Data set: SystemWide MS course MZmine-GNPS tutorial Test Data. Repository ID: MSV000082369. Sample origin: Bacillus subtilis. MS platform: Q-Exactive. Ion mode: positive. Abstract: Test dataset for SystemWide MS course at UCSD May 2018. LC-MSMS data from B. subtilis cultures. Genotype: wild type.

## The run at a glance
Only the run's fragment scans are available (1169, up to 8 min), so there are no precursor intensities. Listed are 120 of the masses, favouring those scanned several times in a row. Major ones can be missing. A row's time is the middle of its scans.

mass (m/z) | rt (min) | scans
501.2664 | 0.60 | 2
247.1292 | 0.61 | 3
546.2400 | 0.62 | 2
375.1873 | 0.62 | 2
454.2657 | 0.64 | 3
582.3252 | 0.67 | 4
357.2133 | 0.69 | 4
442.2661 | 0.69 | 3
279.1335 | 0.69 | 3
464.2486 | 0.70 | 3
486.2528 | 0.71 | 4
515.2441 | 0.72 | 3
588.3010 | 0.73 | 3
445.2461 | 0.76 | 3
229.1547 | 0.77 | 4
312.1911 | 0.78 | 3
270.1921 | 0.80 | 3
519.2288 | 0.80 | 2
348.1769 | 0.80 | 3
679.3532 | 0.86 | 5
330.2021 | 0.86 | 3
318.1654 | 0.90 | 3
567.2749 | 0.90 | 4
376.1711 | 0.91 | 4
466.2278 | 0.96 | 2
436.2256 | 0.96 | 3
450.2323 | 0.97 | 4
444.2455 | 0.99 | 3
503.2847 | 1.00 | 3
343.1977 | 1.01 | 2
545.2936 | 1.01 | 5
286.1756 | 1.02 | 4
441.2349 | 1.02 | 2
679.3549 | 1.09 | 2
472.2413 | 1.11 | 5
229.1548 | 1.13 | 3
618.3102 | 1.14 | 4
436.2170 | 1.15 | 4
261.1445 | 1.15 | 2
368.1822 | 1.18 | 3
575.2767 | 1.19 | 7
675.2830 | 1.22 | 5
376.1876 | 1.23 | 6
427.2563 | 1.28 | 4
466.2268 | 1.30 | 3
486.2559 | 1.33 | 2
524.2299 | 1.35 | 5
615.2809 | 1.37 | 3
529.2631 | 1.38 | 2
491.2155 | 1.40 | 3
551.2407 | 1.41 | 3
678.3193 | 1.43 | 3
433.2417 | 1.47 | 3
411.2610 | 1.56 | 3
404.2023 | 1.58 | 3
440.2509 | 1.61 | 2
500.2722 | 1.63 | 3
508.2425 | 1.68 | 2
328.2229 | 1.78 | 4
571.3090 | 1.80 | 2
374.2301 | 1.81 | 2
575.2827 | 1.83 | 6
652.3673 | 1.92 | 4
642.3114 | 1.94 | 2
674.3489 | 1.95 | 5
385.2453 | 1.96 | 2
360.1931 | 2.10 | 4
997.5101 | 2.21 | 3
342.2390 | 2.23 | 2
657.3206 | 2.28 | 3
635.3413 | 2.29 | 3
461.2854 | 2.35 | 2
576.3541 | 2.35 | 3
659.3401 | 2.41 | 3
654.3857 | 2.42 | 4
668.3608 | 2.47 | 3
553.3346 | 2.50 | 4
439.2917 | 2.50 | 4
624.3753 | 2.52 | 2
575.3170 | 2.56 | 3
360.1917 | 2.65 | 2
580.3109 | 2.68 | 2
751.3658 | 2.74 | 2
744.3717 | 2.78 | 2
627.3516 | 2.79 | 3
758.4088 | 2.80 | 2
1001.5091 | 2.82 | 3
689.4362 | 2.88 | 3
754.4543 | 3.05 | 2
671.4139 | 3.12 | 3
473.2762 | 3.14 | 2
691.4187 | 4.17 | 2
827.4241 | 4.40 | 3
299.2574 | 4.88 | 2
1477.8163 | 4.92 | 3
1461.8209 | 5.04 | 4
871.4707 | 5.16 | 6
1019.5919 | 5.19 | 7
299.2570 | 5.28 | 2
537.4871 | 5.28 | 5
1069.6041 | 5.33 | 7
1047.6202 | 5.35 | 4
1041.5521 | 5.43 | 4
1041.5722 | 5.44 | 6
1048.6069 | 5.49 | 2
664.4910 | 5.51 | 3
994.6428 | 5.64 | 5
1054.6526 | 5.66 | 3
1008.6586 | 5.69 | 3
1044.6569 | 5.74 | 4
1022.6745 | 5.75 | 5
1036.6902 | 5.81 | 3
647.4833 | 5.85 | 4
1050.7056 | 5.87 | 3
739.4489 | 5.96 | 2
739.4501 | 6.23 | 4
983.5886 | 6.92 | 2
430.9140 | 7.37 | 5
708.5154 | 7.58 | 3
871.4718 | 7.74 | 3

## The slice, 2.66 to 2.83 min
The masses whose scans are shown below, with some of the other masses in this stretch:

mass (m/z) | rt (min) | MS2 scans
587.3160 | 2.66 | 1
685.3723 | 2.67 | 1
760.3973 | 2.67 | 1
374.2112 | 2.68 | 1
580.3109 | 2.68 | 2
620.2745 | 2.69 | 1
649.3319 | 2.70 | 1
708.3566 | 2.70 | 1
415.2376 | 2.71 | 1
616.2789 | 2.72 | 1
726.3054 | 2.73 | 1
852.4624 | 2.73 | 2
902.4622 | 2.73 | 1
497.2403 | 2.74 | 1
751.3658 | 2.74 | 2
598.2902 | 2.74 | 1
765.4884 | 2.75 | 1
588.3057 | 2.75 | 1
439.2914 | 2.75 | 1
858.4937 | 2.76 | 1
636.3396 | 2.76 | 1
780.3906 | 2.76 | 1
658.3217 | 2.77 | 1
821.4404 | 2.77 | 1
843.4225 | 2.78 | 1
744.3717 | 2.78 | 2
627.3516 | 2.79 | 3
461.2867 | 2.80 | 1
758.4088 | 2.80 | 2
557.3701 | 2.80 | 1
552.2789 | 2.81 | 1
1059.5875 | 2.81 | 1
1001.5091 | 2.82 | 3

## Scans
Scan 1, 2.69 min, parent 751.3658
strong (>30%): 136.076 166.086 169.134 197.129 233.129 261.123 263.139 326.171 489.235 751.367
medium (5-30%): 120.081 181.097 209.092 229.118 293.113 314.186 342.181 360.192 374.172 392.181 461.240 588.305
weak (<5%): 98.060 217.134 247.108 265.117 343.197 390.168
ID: [M+H]+ of C38H50N6O10; probably CC(C)C(NC(=O)C1CCCN1C(=O)C(N)Cc1ccc(O)cc1)C(=O)NC(CCC(=O)O)C(=O)N1CCCC1C(=O)NC(Cc1ccccc1)C(=O)O or a near isomer. Class: Carboxylic acids and derivatives.
Peaks: m/z 751.367 C38H51N6O10+ precursor | m/z 489.235 C24H33N4O7+ | m/z 392.181 C19H26N3O6+ | m/z 374.172 C19H24N3O5+ | m/z 360.192 C19H26N3O4+ | m/z 342.181 C19H24N3O3+ | m/z 326.171 C15H24N3O5+ | m/z 314.186 C18H24N3O2+ | m/z 293.113 C14H17N2O5+ | m/z 263.139 C14H19N2O3+ | m/z 261.123 C14H17N2O3+ | m/z 233.129 C13H17N2O2+ | m/z 229.118 C10H17N2O4+ | m/z 209.092 C10H13N2O3+ | m/z 197.129 C10H17N2O2+ | m/z 181.097 C9H13N2O2+ | m/z 169.134 C9H17N2O+ | m/z 166.086 C9H12NO2+ | m/z 136.076 C8H10NO+ | m/z 120.081 C8H10N+ | m/z 98.060 C5H8NO+

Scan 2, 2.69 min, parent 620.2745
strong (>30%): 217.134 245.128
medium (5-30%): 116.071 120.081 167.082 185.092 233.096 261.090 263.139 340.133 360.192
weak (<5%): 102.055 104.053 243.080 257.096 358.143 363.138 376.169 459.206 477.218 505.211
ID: C29H42N5O8S+; most likely C29H41N5O8S as [M+H]+. No structure assigned.
Peaks: m/z 358.143 C15H24N3O5S+ | m/z 263.139 C14H19N2O3+ | m/z 261.090 C10H17N2O4S+ | m/z 245.128 C14H17N2O2+ | m/z 217.134 C13H17N2O+ | m/z 185.092 C8H13N2O3+ | m/z 167.082 C8H11N2O2+ | m/z 120.081 C8H10N+ | m/z 116.071 C5H10NO2+
Candidates for C29H41N5O8S [M+H]+, with the chance of each: 0.23 CSCCC(NC(=O)C(N)CCC(=O)O)C(=O)N1CCCC1C(=O)NC(Cc1ccccc1)C(=O)N1CCCC1C(=O)O (in silico) | 0.77 something else

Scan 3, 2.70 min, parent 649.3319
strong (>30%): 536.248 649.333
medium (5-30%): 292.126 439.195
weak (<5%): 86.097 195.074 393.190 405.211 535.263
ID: Tentatively Isoleucine, L-prolyl-phenylalanyl-prolylglycyl-prolyl-, CCC(C)C(NC(=O)C1CCCN1C(=O)CNC(=O)C1CCCN1C(=O)C(Cc1ccccc1)NC(=O)C1CCCN1)C(=O)O or a related isomer (C32H46N6O7, [M+Na]+). Class: Polypeptides.
Peaks: m/z 649.333 C32H46N6NaO7+ precursor | m/z 536.248 C26H35N5NaO6+ (C6H11NO lost) | m/z 535.263 C26H36N6NaO5+ (C6H10O2 lost) | m/z 439.195 C21H28N4NaO5+ | m/z 405.211 C18H30N4NaO5+ | m/z 292.126 C12H19N3NaO4+ | m/z 195.074 C7H12N2NaO3+

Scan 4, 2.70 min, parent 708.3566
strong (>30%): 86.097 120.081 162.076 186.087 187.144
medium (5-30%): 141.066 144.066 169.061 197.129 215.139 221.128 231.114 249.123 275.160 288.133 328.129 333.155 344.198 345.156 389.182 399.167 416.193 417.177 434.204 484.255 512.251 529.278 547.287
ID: Small ions: 169.061 C7H9N2O3+, 162.076 C6H12NO4+, 144.066 C6H10NO3+, 141.066 C6H9N2O2+, 120.081 C8H10N+, 86.097 C5H12N+. No confident formula. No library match.

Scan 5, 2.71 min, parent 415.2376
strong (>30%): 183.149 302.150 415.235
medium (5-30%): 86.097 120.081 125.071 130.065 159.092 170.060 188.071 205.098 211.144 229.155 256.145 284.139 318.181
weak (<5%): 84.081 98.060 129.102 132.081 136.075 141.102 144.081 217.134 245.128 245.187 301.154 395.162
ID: Tentative composition C19H35N4O4S+. Another ion of the same compound would help confirm this.
Peaks: m/z 415.235 C19H35N4O4S+ precursor | m/z 318.181 C17H24N3O3+ | m/z 229.155 C11H21N2O3+ (C8H14N2OS lost) | m/z 211.144 C11H19N2O2+ | m/z 205.098 C11H13N2O2+ | m/z 188.071 C11H10NO2+ | m/z 183.149 C10H19N2O+ | m/z 159.092 C10H11N2+ | m/z 130.065 C9H8N+ | m/z 125.071 C6H9N2O+ | m/z 120.081 C8H10N+ | m/z 86.097 C5H12N+

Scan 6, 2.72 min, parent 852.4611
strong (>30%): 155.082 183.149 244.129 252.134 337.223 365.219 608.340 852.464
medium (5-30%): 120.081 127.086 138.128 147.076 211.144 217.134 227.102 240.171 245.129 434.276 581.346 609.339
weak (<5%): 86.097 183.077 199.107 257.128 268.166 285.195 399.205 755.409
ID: Small ions: 155.082 C7H11N2O2+, 147.076 C5H11N2O3+, 138.128 C9H16N+, 127.086 C6H11N2O+, 120.081 C8H10N+. No confident formula. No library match.

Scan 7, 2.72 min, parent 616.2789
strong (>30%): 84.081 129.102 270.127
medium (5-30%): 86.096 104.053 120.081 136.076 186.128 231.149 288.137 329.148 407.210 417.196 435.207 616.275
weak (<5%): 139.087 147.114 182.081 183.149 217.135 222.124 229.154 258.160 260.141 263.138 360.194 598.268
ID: C30H42N5O7S+; most likely C30H41N5O7S as [M+H]+. No structure assigned.
Peaks: m/z 616.275 C30H42N5O7S+ precursor | m/z 407.210 C19H35O7S+ | m/z 231.149 C14H19N2O+ | m/z 222.124 C11H16N3O2+ | m/z 186.128 C13H16N+ | m/z 183.149 C10H19N2O+ | m/z 136.076 C8H10NO+ | m/z 129.102 C6H13N2O+ | m/z 120.081 C8H10N+ | m/z 104.053 C4H10NS+ | m/z 86.096 C5H12N+ | m/z 84.081 C5H10N+
Candidates for C30H41N5O7S [M+H]+, with the chance of each: 0.20 CSCCC(NC=O)C(=O)NC(CCCCN)C(=O)NC(Cc1ccccc1)C(=O)NC(Cc1ccc(O)cc1)C(=O)O (in silico) | 0.80 something else

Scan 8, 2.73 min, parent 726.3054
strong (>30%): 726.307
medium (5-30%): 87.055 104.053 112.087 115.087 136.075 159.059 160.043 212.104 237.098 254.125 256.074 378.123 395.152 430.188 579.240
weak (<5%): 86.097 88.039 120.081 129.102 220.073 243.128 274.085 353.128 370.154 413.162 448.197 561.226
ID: Small ions: 136.075 C8H10NO+, 129.102 C6H13N2O+, 120.081 C8H10N+, 115.087 C5H11N2O+, 112.087 C5H10N3+, 88.039 C3H6NO2+, 87.055 C3H7N2O+, 86.097 C5H12N+. No confident formula. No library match.

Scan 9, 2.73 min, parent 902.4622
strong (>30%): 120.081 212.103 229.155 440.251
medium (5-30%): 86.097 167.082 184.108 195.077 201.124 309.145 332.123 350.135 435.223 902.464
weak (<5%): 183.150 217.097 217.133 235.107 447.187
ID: Ion formula C42H64N9O13+; adduct and structure open. Class: Peptidomimetics.
Peaks: m/z 902.464 C42H64N9O13+ precursor | m/z 332.123 C16H18N3O5+ | m/z 309.145 C15H21N2O5+ | m/z 229.155 C11H21N2O3+ | m/z 217.097 C12H13N2O2+ | m/z 212.103 C9H14N3O3+ | m/z 201.124 C9H17N2O3+ | m/z 195.077 C9H11N2O3+ | m/z 184.108 C8H14N3O2+ | m/z 167.082 C8H11N2O2+ | m/z 120.081 C8H10N+ | m/z 86.097 C5H12N+

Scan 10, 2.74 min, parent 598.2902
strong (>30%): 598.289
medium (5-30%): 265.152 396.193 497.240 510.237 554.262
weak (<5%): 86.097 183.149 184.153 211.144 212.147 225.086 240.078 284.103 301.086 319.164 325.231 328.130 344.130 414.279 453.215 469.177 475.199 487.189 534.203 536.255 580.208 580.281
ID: Tentative composition C25H45N5NaO8S+.
Peaks: m/z 598.289 C25H45N5NaO8S+ precursor | m/z 554.262 C23H41N5NaO7S+ (C2H4O lost) | m/z 497.240 C21H38N4NaO6S+ (C4H7NO2 lost) | m/z 453.215 C19H34N4NaO5S+ (C6H11NO3 lost) | m/z 414.279 C21H40N3O3S+ (C4H5N2NaO5 lost) | m/z 319.164 C15H24N2NaO4+ | m/z 265.152 C12H22N2NaO3+ | m/z 211.144 C11H19N2O2+ | m/z 184.153 C6H19N5Na+ | m/z 183.149 C10H19N2O+ | m/z 86.097 C5H12N+

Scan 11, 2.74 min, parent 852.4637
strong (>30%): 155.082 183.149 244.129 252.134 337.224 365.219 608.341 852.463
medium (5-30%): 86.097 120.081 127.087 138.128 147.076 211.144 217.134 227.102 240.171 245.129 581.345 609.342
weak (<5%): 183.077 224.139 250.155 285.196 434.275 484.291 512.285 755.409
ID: Small ions: 155.082 C7H11N2O2+, 147.076 C5H11N2O3+, 138.128 C9H16N+, 127.087 C6H11N2O+, 120.081 C8H10N+, 86.097 C5H12N+. No confident formula. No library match.

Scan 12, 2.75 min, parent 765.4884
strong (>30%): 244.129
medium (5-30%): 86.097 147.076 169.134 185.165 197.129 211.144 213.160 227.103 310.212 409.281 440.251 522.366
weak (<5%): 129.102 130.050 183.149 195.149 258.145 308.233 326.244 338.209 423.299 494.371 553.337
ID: C37H65N8O9+; most likely C37H64N8O9 as [M+H]+. No structure assigned.
Peaks: m/z 440.251 C20H34N5O6+ | m/z 326.244 C17H32N3O3+ | m/z 310.212 C16H28N3O3+ | m/z 258.145 C11H20N3O4+ | m/z 244.129 C10H18N3O4+ | m/z 227.103 C10H15N2O4+ | m/z 213.160 C11H21N2O2+ | m/z 211.144 C11H19N2O2+ | m/z 197.129 C10H17N2O2+ | m/z 185.165 C10H21N2O+ | m/z 183.149 C10H19N2O+ | m/z 169.134 C9H17N2O+ | m/z 147.076 C5H11N2O3+ | m/z 86.097 C5H12N+

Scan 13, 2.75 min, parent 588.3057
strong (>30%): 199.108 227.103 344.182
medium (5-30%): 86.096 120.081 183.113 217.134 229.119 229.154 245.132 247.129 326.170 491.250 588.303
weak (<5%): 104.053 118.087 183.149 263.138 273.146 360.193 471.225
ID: Small ions: 120.081 C8H10N+, 86.096 C5H12N+. No confident formula. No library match.

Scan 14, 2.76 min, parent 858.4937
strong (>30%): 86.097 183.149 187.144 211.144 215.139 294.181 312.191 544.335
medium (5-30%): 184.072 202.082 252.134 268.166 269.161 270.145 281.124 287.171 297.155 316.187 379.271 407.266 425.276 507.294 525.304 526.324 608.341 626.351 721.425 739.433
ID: Small ions: 86.097 C5H12N+. No confident formula. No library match.

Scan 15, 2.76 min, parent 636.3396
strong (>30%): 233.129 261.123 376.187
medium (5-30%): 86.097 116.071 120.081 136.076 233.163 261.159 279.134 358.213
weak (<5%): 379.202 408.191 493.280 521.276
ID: C34H46N5O7+; most likely C34H45N5O7 as [M+H]+. No structure assigned.
Peaks: m/z 376.187 C19H26N3O5+ | m/z 358.213 C20H28N3O3+ | m/z 279.134 C14H19N2O4+ | m/z 261.159 C15H21N2O2+ | m/z 261.123 C14H17N2O3+ | m/z 233.163 C12H19N5+• | m/z 233.129 C13H17N2O2+ | m/z 136.076 C8H10NO+ | m/z 120.081 C8H10N+ | m/z 116.071 C5H10NO2+ | m/z 86.097 C5H12N+
Candidates for C34H45N5O7 [M+H]+, with the chance of each: 0.06 CC(C)CC(NC(=O)C(N)Cc1ccccc1)C(=O)N1CCCC1C(=O)NC(Cc1ccc(O)cc1)C(=O)N1CCCC1C(=O)O (in silico) | 0.05 CCC(C)C(NC(=O)C(N)Cc1ccccc1)C(=O)N1CCCC1C(=O)NC(Cc1ccc(O)cc1)C(=O)N1CCCC1C(=O)O (in silico) | 0.89 something else

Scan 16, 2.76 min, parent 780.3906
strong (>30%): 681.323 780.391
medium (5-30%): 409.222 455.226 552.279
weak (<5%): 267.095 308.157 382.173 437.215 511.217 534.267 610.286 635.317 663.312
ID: C37H55N7NaO10+; most likely C37H55N7O10 as [M+Na]+. No structure assigned.
Candidates for C37H55N7O10 [M+Na]+, with the chance of each: 0.21 CC(NC(=O)C(N)C(C)C)C(=O)N1CCCC1C(=O)NC(Cc1ccccc1)C(=O)N1CCCC1C(=O)NC(CCC(=O)O)C(=O)NC(C(=O)O)C(C)C (in silico) | 0.79 something else

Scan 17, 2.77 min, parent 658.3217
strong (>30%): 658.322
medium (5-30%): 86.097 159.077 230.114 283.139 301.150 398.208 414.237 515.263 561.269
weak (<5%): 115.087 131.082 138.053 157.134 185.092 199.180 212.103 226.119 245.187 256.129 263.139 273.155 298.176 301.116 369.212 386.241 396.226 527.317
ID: Appears at about the same time as scan 15, and together they fit one molecule, C34H45N5O7, as [M+H]+ there and [M+Na]+ here. So this ion is probably C34H45N5NaO7+.
Peaks: m/z 658.322 C34H45N5NaO7+ precursor | m/z 561.269 C29H38N4NaO6+ (C5H7NO lost) | m/z 515.263 C28H36N4NaO4+ (C6H9NO3 lost) | m/z 414.237 C21H33N3NaO4+ | m/z 369.212 C15H30N4NaO5+ | m/z 301.116 C14H18N2NaO4+ | m/z 298.176 C14H24N3O4+ | m/z 263.139 C14H19N2O3+ | m/z 256.129 C11H18N3O4+ | m/z 245.187 C12H25N2O3+ | m/z 230.114 C9H16N3O4+ | m/z 226.119 C10H16N3O3+ | m/z 212.103 C9H14N3O3+ | m/z 199.180 C11H23N2O+ | m/z 185.092 C8H13N2O3+ | m/z 159.077 C6H11N2O3+ | m/z 157.134 C8H17N2O+ | m/z 138.053 C5H9NNaO2+ | m/z 131.082 C5H11N2O2+ | m/z 115.087 C5H11N2O+ | m/z 86.097 C5H12N+

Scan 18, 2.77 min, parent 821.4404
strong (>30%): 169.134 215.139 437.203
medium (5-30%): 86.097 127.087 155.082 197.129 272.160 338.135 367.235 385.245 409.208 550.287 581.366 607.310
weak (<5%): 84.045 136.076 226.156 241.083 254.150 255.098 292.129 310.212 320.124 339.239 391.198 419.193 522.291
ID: C38H61N8O12+; most likely C38H60N8O12 as [M+H]+. No structure assigned.
Peaks: m/z 338.135 C15H20N3O6+ | m/z 310.212 C16H28N3O3+ | m/z 272.160 C12H22N3O4+ | m/z 215.139 C10H19N2O3+ | m/z 197.129 C10H17N2O2+ | m/z 169.134 C9H17N2O+ | m/z 155.082 C7H11N2O2+ | m/z 127.087 C6H11N2O+ | m/z 86.097 C5H12N+
Candidates for C38H60N8O12 [M+H]+, with the chance of each: 0.20 CC(C)CC(NC(=O)C(NC(=O)C1CCCN1C(=O)C(CCC(=O)O)NC(=O)C1CCC(=O)N1)C(C)C)C(=O)NCC(=O)N1CCCC1C(=O)NC(C(=O)O)C(C)C (in silico) | 0.80 something else

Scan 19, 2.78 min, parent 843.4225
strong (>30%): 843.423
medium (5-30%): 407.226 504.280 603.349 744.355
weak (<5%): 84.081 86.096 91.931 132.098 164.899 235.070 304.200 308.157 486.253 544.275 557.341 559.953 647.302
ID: Comes out with scan 18, and together they fit one molecule, C38H60N8O12, as [M+H]+ there and [M+Na]+ here. The ion is then C38H60N8NaO12+.
Peaks: m/z 843.423 C38H60N8NaO12+ precursor | m/z 308.157 C10H22N5O6+ | m/z 304.200 C15H27N3NaO2+ | m/z 86.096 C5H12N+ | m/z 84.081 C5H10N+
Candidates for C38H60N8O12 [M+Na]+, with the chance of each: 0.10 CC(C)CC(NC(=O)C(NC(=O)C1CCCN1C(=O)C(CCC(=O)O)NC(=O)C1CCC(=O)N1)C(C)C)C(=O)NCC(=O)N1CCCC1C(=O)NC(C(=O)O)C(C)C (in silico) | 0.90 something else

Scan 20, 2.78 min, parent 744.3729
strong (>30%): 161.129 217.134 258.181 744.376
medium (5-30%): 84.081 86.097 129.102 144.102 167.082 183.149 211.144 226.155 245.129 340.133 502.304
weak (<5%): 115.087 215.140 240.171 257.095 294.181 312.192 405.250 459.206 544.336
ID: Small ions: 167.082 C8H11N2O2+, 161.129 C7H17N2O2+, 144.102 C7H14NO2+, 129.102 C6H13N2O+, 86.097 C5H12N+, 84.081 C5H10N+. No confident formula. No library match.

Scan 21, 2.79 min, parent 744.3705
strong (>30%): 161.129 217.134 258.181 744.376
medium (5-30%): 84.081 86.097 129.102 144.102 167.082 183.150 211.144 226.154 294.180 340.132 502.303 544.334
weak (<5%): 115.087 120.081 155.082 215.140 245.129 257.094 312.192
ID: Small ions: 167.082 C8H11N2O2+, 161.129 C7H17N2O2+, 144.102 C7H14NO2+, 129.102 C6H13N2O+, 86.097 C5H12N+, 84.081 C5H10N+. No confident formula. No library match.

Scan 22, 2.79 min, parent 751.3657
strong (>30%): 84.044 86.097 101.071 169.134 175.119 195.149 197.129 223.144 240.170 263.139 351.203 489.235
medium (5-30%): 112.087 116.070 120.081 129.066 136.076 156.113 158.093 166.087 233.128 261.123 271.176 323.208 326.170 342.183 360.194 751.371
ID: [M+H]+ of C38H50N6O10; probably CC(C)C(NC(=O)C1CCCN1C(=O)C(N)Cc1ccc(O)cc1)C(=O)NC(CCC(=O)O)C(=O)N1CCCC1C(=O)NC(Cc1ccccc1)C(=O)O or a near isomer. A better scan would help confirm this.
Peaks: m/z 751.371 C38H51N6O10+ precursor | m/z 489.235 C24H33N4O7+ | m/z 326.170 C15H24N3O5+ | m/z 323.208 C16H27N4O3+ | m/z 271.176 C12H23N4O3+ | m/z 263.139 C14H19N2O3+ | m/z 261.123 C14H17N2O3+ | m/z 240.170 C12H22N3O2+ | m/z 233.128 C13H17N2O2+ | m/z 223.144 C12H19N2O2+ | m/z 197.129 C10H17N2O2+ | m/z 195.149 C11H19N2O+ | m/z 175.119 C6H15N4O2+ | m/z 169.134 C9H17N2O+ | m/z 166.087 C9H12NO2+ | m/z 158.093 C6H12N3O2+ | m/z 156.113 C7H14N3O+ | m/z 136.076 C8H10NO+ | m/z 129.066 C5H9N2O2+ | m/z 120.081 C8H10N+ | m/z 116.070 C5H10NO2+ | m/z 112.087 C5H10N3+ | m/z 101.071 C4H9N2O+ | m/z 86.097 C5H12N+ | m/z 84.044 C4H6NO+

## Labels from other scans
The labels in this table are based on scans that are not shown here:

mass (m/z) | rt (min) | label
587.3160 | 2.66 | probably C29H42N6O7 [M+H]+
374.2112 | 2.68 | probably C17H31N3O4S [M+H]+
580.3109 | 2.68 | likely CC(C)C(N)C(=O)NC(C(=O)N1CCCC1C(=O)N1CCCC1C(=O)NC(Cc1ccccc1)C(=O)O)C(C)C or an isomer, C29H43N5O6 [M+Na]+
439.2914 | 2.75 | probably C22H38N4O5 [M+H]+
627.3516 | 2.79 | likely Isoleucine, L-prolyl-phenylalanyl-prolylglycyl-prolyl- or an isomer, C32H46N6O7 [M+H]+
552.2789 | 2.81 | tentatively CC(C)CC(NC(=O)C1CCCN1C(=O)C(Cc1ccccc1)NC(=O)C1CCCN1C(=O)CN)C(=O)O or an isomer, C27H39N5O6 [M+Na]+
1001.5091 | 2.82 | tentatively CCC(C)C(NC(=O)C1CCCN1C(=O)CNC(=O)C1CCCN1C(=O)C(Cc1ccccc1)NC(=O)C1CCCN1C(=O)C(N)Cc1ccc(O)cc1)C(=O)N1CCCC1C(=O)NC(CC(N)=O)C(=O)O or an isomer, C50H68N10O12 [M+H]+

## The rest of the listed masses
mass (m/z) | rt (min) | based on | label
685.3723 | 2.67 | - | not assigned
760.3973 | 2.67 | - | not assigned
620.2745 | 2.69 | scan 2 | probably C29H41N5O8S [M+H]+
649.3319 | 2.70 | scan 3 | tentatively Isoleucine, L-prolyl-phenylalanyl-prolylglycyl-prolyl- or an isomer, C32H46N6O7 [M+Na]+
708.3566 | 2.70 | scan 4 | not assigned
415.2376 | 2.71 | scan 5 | tentatively C19H35N4O4S+
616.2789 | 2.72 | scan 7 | probably C30H41N5O7S [M+H]+
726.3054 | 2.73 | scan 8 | not assigned
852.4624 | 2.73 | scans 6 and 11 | not assigned
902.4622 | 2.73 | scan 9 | C42H64N9O13+
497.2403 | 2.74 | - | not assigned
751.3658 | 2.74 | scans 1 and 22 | likely CC(C)C(NC(=O)C1CCCN1C(=O)C(N)Cc1ccc(O)cc1)C(=O)NC(CCC(=O)O)C(=O)N1CCCC1C(=O)NC(Cc1ccccc1)C(=O)O or an isomer, C38H50N6O10 [M+H]+
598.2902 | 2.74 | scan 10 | tentatively C25H45N5NaO8S+
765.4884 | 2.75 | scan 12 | probably C37H64N8O9 [M+H]+
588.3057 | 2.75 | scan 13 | not assigned
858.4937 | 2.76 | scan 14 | not assigned
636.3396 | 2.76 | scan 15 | probably C34H45N5O7 [M+H]+
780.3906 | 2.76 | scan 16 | probably C37H55N7O10 [M+Na]+
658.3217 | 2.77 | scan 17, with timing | probably [M+Na]+ of the molecule that gives 636.3396 (C34H45N5O7)
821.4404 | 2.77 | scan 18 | probably C38H60N8O12 [M+H]+
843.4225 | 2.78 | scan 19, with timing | probably [M+Na]+ of the molecule that gives 821.4404 (C38H60N8O12)
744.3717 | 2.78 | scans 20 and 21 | not assigned
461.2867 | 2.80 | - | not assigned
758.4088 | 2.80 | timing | probably [M+H]+ of the molecule that gives 780.3906 (C37H55N7O10)
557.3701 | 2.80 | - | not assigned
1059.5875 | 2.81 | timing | probably [2M+H]+ of the molecule that gives 552.2789 (C27H39N5O6)

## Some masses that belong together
- At 2.76 min, 2 masses probably come from one molecule, C34H45N5O7: 636.3396 [M+H]+ and 658.3217 [M+Na]+.
- At 2.76 min, 2 masses probably come from one molecule, C37H55N7O10: 780.3906 [M+Na]+ and 758.4088 [M+H]+.
- At 2.77 min, 2 masses probably come from one molecule, C38H60N8O12: 821.4404 [M+H]+ and 843.4225 [M+Na]+.
- At 2.81 min, 2 masses probably come from one molecule, tentatively CC(C)CC(NC(=O)C1CCCN1C(=O)C(Cc1ccccc1)NC(=O)C1CCCN1C(=O)CN)C(=O)O or an isomer (C27H39N5O6): 552.2789 [M+Na]+ and 1059.5875 [2M+H]+.